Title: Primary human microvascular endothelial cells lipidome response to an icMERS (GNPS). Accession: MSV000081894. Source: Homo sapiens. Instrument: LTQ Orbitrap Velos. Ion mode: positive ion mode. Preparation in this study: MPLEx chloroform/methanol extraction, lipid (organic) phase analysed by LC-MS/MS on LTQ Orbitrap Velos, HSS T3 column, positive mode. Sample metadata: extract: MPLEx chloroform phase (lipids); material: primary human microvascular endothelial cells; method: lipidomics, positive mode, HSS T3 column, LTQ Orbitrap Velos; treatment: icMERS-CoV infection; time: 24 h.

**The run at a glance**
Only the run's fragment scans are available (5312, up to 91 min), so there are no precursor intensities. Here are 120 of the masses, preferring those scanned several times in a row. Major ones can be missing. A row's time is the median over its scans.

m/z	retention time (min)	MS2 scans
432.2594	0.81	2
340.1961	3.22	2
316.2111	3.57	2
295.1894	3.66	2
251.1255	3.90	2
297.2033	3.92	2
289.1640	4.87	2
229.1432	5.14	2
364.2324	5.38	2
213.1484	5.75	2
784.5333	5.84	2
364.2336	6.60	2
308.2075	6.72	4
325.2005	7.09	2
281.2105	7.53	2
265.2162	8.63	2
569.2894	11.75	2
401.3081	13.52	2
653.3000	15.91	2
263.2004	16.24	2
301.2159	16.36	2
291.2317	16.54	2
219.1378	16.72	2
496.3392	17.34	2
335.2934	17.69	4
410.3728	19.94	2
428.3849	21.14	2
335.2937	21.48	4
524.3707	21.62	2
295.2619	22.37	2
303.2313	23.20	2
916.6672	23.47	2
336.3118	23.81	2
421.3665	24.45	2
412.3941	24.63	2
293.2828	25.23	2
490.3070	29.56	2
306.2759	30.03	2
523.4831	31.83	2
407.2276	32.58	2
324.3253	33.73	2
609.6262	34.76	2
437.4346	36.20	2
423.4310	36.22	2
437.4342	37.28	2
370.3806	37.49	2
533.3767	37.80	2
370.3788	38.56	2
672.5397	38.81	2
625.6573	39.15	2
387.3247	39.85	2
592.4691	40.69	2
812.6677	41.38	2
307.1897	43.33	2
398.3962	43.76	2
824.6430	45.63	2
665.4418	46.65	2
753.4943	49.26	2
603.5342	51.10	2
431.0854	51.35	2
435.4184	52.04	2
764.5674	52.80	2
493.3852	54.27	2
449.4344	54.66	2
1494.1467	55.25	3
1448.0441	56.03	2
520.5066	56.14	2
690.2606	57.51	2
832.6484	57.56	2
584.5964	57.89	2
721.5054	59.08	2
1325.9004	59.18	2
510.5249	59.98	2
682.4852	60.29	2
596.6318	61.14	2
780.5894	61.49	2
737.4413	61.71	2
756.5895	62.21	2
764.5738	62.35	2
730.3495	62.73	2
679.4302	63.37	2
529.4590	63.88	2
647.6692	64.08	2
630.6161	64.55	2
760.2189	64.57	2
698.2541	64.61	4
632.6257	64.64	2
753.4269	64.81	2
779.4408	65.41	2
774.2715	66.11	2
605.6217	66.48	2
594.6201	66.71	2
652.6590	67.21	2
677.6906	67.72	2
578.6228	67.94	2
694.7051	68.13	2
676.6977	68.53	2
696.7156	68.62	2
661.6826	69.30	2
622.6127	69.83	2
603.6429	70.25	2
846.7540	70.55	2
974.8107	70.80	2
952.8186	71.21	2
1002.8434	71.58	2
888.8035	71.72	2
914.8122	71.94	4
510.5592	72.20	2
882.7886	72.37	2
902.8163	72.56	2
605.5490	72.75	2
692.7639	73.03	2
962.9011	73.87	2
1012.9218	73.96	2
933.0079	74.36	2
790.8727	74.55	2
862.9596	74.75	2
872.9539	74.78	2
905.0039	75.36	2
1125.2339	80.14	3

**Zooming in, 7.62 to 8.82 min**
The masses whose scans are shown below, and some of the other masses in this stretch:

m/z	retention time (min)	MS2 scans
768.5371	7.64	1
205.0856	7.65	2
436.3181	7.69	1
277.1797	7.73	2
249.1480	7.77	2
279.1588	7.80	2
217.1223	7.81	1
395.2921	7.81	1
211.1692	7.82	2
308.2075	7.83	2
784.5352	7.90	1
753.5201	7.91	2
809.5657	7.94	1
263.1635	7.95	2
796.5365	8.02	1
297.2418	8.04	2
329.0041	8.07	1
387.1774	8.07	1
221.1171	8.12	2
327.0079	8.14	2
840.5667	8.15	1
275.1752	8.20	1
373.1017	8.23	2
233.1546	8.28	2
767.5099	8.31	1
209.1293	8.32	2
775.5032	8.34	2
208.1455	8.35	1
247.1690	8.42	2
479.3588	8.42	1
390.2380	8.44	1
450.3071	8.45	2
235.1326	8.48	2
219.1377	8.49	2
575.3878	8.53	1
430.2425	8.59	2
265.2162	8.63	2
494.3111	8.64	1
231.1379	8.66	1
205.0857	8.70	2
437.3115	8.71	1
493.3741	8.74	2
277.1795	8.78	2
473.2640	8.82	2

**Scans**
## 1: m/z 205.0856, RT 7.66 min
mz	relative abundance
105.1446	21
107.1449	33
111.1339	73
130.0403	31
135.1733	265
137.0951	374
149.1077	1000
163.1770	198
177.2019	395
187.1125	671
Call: Tentative composition C12H13O3+. A better scan would help confirm this. Much of the strong signal is not assigned to this ion.

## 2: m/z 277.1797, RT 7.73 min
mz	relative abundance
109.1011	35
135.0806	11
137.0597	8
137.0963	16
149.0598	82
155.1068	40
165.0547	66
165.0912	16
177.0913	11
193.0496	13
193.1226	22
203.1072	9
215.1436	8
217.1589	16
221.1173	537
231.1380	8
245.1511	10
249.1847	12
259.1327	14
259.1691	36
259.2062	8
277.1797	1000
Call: Composition C17H25O3+; not identified further. (p = 1.00).
Peaks:
- 109.1011 C8H13+
- 149.0598 C9H9O2+
- 155.1068 C9H15O2+
- 165.0547 C9H9O3+
- 193.1226 C12H17O2+ (C5H8O lost)
- 221.1173 C13H17O3+ (C4H8 lost)
- 259.1691 C17H23O2+ (H2O lost)
- 277.1797 precursor

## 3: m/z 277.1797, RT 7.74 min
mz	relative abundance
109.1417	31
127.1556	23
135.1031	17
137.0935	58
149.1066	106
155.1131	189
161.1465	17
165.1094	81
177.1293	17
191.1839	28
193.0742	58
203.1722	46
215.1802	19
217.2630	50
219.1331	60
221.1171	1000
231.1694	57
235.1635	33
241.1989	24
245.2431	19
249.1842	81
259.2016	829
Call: Tentative composition C17H25O3+. Much of the strong signal is not assigned to this ion.

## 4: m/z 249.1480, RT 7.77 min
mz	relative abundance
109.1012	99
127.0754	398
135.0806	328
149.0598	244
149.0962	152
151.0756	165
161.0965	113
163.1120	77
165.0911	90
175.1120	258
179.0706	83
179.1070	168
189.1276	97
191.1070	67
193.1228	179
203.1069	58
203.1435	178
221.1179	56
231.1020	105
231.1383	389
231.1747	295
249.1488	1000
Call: Composition C15H21O3+; not identified further. (p = 1.00).
Peaks:
- 109.1012 C8H13+
- 127.0754 C7H11O2+
- 135.0806 C9H11O+
- 149.0598 C9H9O2+
- 149.0962 C10H13O+
- 151.0756 C9H11O2+ (C6H10O lost)
- 161.0965 C11H13O+ (C4H8O2 lost)
- 163.1120 C11H15O+ (C4H6O2 lost)
- 165.0911 C10H13O2+ (C5H8O lost)
- 175.1120 C12H15O+ (C3H6O2 lost)
- 179.0706 C10H11O3+ (C5H10 lost)
- 179.1070 C11H15O2+ (C4H6O lost)
- 189.1276 C13H17O+ (C2H4O2 lost)
- 191.1070 C12H15O2+ (C3H6O lost)
- 193.1228 C12H17O2+ (C3H4O lost)
- 203.1069 C13H15O2+ (C2H6O lost)
- 203.1435 C14H19O+ (CH2O2 lost)
- 221.1179 C13H17O3+ (C2H4 lost)
- 231.1383 C15H19O2+ (H2O lost)
- 249.1488 precursor

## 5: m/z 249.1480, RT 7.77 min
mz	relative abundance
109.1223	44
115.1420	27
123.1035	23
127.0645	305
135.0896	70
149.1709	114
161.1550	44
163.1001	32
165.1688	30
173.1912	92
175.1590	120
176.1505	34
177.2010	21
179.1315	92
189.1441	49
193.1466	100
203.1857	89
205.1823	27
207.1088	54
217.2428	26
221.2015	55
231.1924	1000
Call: Composition C15H21O3+; not identified further. A better scan would help confirm this. Much of the strong signal is not assigned to this ion.

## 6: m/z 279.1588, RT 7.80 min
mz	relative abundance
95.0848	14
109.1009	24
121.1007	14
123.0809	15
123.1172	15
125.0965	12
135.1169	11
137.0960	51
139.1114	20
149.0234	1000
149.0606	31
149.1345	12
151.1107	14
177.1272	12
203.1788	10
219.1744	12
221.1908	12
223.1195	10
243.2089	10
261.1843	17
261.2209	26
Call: C16H23O4+; most likely C16H22O4 as [M+H]+. No structure assigned. (p = 0.97). Likely class: Benzene and substituted derivatives.
Peaks:
- 137.0960 C9H13O+
- 149.0234 C8H5O3+

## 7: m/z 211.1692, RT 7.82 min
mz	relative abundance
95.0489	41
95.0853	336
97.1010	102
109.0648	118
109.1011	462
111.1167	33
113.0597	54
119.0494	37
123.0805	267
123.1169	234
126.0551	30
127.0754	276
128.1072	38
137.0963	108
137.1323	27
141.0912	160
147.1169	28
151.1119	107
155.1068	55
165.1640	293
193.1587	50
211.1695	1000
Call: C13H23O2+; most likely C13H22O2 as [M+H]+. No structure assigned. (p = 0.98).
Candidates for C13H22O2 [M+H]+, with the chance of each:
- 2-heptyl-3,4-dimethyl-2H-furan-5-one, CCCCCCCC1OC(=O)C(C)=C1C (0.17)
- 5-methyl-3-(5-methylheptyl)furan-2(5H)-one, CCC(C)CCCCC1=CC(C)OC1=O (0.04)
- 3-nonylideneoxolan-2-one, CCCCCCCCC=C1CCOC1=O (0.03)
- something else (0.76)
Peaks:
- 95.0489 C6H7O+
- 95.0853 C7H11+
- 97.1010 C7H13+
- 109.0648 C7H9O+
- 109.1011 C8H13+
- 111.1167 C8H15+
- 113.0597 C6H9O2+ (C7H14 lost)
- 123.0805 C8H11O+ (C5H12O lost)
- 123.1169 C9H15+ (C4H8O2 lost)
- 127.0754 C7H11O2+ (C6H12 lost)
- 137.0963 C9H13O+ (C4H10O lost)
- 137.1323 C10H17+ (C3H6O2 lost)
- 141.0912 C8H13O2+ (C5H10 lost)
- 147.1169 C11H15+
- 151.1119 C10H15O+ (C3H8O lost)
- 155.1068 C9H15O2+ (C4H8 lost)
- 165.1640 C12H21+ (CH2O2 lost)
- 193.1587 C13H21O+ (H2O lost)
- 211.1695 precursor

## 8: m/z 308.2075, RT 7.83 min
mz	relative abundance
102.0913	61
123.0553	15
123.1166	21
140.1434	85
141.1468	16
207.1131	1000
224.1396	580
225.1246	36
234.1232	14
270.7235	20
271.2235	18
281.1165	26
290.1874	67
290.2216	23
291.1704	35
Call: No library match. No confident formula. Low-mass fragments fit 140.1434 C9H18N+, 102.0913 C5H12NO+.

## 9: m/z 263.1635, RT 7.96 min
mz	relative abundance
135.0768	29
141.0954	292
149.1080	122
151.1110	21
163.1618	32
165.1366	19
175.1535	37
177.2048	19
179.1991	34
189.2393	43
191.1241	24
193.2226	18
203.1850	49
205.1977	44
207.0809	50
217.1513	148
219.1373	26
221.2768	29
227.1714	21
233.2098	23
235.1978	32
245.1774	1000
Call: Composition C16H23O3+; not identified further. A better scan would help confirm this. Much of the strong signal is not assigned to this ion.

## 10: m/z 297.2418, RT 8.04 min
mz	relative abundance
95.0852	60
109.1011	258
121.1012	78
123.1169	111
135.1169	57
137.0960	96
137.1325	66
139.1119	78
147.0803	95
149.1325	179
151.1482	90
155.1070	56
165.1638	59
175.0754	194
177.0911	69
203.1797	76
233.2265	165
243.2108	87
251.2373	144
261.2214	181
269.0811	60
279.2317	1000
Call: Composition C18H33O3+; not identified further. (p = 1.00).
Peaks:
- 95.0852 C7H11+
- 109.1011 C8H13+
- 121.1012 C9H13+
- 123.1169 C9H15+
- 135.1169 C10H15+
- 137.0960 C9H13O+
- 137.1325 C10H17+
- 139.1119 C9H15O+
- 147.0803 C10H11O+
- 149.1325 C11H17+
- 151.1482 C11H19+
- 155.1070 C9H15O2+
- 165.1638 C12H21+
- 203.1797 C15H23+
- 233.2265 C17H29+ (CH2O2 + H2O lost)
- 243.2108 C18H27+ (3 H2O lost)
- 251.2373 C17H31O+ (CH2O2 lost)
- 261.2214 C18H29O+ (2 H2O lost)
- 279.2317 C18H31O2+ (H2O lost)

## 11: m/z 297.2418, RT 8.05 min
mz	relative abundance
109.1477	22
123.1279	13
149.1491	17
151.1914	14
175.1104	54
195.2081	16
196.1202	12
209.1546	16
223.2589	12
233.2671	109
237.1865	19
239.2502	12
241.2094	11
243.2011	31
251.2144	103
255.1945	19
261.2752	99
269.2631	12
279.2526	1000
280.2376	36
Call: Composition C18H33O3+; not identified further. A better scan would help confirm this. Much of the strong signal is not assigned to this ion.

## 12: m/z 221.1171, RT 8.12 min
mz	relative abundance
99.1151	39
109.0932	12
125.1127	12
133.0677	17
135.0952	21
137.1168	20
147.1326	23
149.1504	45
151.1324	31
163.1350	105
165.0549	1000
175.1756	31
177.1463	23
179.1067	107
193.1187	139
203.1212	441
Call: Tentative composition C13H17O3+. (p = 0.82).
Peaks:
- 165.0549 C9H9O3+ (C4H8 lost)
- 179.1067 C11H15O2+ (C2H2O lost)

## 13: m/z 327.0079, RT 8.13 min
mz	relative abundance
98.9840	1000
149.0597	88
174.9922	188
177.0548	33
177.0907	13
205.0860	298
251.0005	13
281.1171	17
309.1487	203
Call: Tentative composition C9H19Cl3O4P+. (p = 0.80).
Candidates for C9H18Cl3O4P [M+H]+, with the chance of each:
- Tris(2-chloropropyl) phosphate, CC(Cl)COP(=O)(OCC(C)Cl)OCC(C)Cl (0.36)
- Tris(1-chloro-2-propyl)phosphate, CC(CCl)OP(=O)(OC(C)CCl)OC(C)CCl (0.17)
- bis(1-chloropropan-2-yl) 2-chloropropyl phosphate, CC(Cl)COP(=O)(OC(C)CCl)OC(C)CCl (0.06)
- 1-chloropropan-2-yl bis(2-chloropropyl) phosphate, CC(Cl)COP(=O)(OCC(C)Cl)OC(C)CCl (0.04)
- Tris(3-chloropropyl) phosphate, O=P(OCCCCl)(OCCCCl)OCCCCl (0.04)
- something else (0.33)

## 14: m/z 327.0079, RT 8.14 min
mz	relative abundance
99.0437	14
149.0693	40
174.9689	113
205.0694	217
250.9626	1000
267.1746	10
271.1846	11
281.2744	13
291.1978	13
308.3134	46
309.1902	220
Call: Composition C9H19Cl3O4P+; not identified further. A better scan would help confirm this.

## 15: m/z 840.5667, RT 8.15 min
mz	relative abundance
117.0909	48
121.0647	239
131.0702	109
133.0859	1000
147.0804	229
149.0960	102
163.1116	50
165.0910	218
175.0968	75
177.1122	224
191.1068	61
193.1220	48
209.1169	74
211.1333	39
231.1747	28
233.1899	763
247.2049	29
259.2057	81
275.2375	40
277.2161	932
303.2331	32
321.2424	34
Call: C42H82NO15+; most likely C42H78O15 as [M+NH4]+. No structure assigned. (p = 0.90).
Candidates for C42H78O15 [M+NH4]+, with the chance of each:
- Triton X-100.14, CC(C)(C)CC(C)(C)c1ccc(OCCOCCOCCOCCOCCOCCOCCOCCOCCOCCOCCOCCOCCOCCO)cc1 (0.45)
- CCCCCCCCc1ccc(OCCOCCOCCOCCOCCOCCOCCOCCOCCOCCOCCOCCOCCOCCO)cc1 (0.15)
- something else (0.40)
Peaks:
- 117.0909 C6H13O2+
- 121.0647 C8H9O+
- 131.0702 C6H11O3+
- 133.0859 C6H13O3+
- 147.0804 C10H11O+
- 149.0960 C10H13O+
- 163.1116 C11H15O+
- 165.0910 C10H13O2+
- 175.0968 C8H15O4+
- 177.1122 C8H17O4+
- 191.1068 C12H15O2+
- 193.1220 C12H17O2+
- 209.1169 C12H17O3+
- 233.1899 C16H25O+
- 259.2057 C18H27O+
- 275.2375 C19H31O+
- 277.2161 C18H29O2+

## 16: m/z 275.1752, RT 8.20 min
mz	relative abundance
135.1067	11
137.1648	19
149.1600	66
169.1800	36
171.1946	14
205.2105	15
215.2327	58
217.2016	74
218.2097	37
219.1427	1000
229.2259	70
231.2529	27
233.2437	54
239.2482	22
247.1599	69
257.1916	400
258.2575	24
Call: Tentative composition C16H23N2O2+. This ion alone may not settle the call. Much of the strong signal is not assigned to this ion.

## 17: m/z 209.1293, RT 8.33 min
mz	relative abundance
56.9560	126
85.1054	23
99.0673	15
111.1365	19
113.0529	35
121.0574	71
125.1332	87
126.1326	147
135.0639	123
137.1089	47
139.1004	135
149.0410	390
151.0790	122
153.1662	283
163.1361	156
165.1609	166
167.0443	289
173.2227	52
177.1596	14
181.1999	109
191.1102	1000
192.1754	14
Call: Tentative composition C11H17N2O2+. A better scan would help confirm this. Much of the strong signal is not assigned to this ion.

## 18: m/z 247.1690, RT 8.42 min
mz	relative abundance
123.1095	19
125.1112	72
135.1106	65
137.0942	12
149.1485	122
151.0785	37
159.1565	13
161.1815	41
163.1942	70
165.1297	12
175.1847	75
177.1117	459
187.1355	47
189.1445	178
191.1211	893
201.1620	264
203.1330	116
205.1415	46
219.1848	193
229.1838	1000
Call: Composition C16H23O2+; not identified further. A better scan would help confirm this. Much of the strong signal is not assigned to this ion.

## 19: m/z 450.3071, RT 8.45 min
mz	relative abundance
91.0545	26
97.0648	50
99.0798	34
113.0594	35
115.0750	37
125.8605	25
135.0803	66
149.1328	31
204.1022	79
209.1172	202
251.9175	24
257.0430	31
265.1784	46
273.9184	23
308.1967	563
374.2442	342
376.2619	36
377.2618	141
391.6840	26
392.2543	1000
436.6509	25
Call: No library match. No confident formula. Low-mass fragments fit 135.0803 C9H11O+.

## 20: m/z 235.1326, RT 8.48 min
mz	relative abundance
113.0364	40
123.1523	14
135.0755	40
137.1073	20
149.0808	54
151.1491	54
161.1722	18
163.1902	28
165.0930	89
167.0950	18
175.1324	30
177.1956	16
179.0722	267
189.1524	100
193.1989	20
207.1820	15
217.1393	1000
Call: Composition C14H19O3+; not identified further. A better scan would help confirm this. Much of the strong signal is not assigned to this ion.

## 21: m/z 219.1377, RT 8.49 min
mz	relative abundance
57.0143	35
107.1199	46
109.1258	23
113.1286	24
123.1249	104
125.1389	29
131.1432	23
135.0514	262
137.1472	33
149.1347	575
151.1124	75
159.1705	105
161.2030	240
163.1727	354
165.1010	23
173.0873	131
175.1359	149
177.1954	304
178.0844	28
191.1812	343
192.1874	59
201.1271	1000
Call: Tentative composition C14H19O2+. Much of the strong signal is not assigned to this ion.

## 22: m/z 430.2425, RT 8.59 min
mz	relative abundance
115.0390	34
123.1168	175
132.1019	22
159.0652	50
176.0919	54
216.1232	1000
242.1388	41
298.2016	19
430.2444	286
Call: Likely COC(=O)CCC(=O)OCCN1C(C)(C)CC(OC(=O)CCC(=O)OC)CC1(C)C (C21H35NO8, [M+H]+). (p = 0.76). Likely class: Carboxylic acids and derivatives.
Candidates for C21H35NO8 [M+H]+, with the chance of each:
- COC(=O)CCC(=O)OCCN1C(C)(C)CC(OC(=O)CCC(=O)OC)CC1(C)C (0.76)
- something else (0.24)
Peaks:
- 123.1168 C9H15+
- 159.0652 C7H11O4+ (*CCOC(=O)CCC(=O)OC)
- 176.0919 C7H14NO4+
- 216.1232 C10H18NO4+
- 242.1388 C12H20NO4+
- 430.2444 precursor

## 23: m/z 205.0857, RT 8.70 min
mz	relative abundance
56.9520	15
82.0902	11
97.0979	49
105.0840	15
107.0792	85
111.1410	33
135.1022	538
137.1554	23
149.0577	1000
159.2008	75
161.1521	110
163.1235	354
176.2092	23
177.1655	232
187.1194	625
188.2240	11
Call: Tentative composition C12H13O3+. A better scan would help confirm this. Much of the strong signal is not assigned to this ion.

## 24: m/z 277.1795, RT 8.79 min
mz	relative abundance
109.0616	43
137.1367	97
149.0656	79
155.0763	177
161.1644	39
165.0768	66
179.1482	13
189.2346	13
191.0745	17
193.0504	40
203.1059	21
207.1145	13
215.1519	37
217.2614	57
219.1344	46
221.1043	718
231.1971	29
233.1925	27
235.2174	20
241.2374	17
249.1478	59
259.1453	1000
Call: Composition C17H25O3+; not identified further. A better scan would help confirm this. Much of the strong signal is not assigned to this ion.

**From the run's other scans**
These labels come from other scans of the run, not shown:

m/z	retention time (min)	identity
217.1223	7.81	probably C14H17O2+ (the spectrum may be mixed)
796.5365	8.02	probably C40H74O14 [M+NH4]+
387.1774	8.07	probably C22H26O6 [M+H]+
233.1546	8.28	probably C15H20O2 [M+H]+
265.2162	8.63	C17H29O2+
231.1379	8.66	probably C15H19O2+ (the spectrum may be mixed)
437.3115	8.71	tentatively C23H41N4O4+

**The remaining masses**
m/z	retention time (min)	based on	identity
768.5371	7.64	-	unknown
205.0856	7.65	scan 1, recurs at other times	tentatively C12H13O3+ (the spectrum may be mixed) (perhaps background, or a peak's tail)
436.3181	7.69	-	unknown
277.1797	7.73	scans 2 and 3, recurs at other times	C17H25O3+ (perhaps background, or a peak's tail)
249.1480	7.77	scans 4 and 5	C15H21O3+
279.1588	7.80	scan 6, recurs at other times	probably C16H22O4 [M+H]+ (perhaps background, or a peak's tail)
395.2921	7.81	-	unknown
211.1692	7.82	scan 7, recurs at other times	probably C13H22O2 [M+H]+ (perhaps background, or a peak's tail)
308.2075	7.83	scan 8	unknown
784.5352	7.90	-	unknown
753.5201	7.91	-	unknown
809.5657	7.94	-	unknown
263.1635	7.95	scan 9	probably C16H23O3+ (the spectrum may be mixed)
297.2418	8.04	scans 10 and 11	C18H33O3+
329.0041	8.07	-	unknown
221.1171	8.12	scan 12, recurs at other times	tentatively C13H17O3+ (perhaps background, or a peak's tail)
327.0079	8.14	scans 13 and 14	tentatively C9H19Cl3O4P+
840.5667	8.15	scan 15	probably C42H78O15 [M+NH4]+
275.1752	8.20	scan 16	tentatively C16H23N2O2+ (the spectrum may be mixed)
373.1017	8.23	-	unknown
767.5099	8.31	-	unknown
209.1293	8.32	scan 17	tentatively C11H17N2O2+ (the spectrum may be mixed)
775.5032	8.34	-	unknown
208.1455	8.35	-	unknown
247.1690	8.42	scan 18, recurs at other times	probably C16H23O2+ (the spectrum may be mixed) (perhaps background, or a peak's tail)
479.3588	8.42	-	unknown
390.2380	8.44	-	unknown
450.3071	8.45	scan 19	unknown
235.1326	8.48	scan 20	probably C14H19O3+ (the spectrum may be mixed)
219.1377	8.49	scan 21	tentatively C14H19O2+ (the spectrum may be mixed)
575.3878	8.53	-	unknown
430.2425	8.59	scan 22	likely COC(=O)CCC(=O)OCCN1C(C)(C)CC(OC(=O)CCC(=O)OC)CC1(C)C, C21H35NO8 [M+H]+, usually a lab contaminant
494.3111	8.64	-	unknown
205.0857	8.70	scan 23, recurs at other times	tentatively C12H13O3+ (the spectrum may be mixed) (perhaps background, or a peak's tail)
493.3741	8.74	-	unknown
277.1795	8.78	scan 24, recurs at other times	probably C17H25O3+ (the spectrum may be mixed) (perhaps background, or a peak's tail)
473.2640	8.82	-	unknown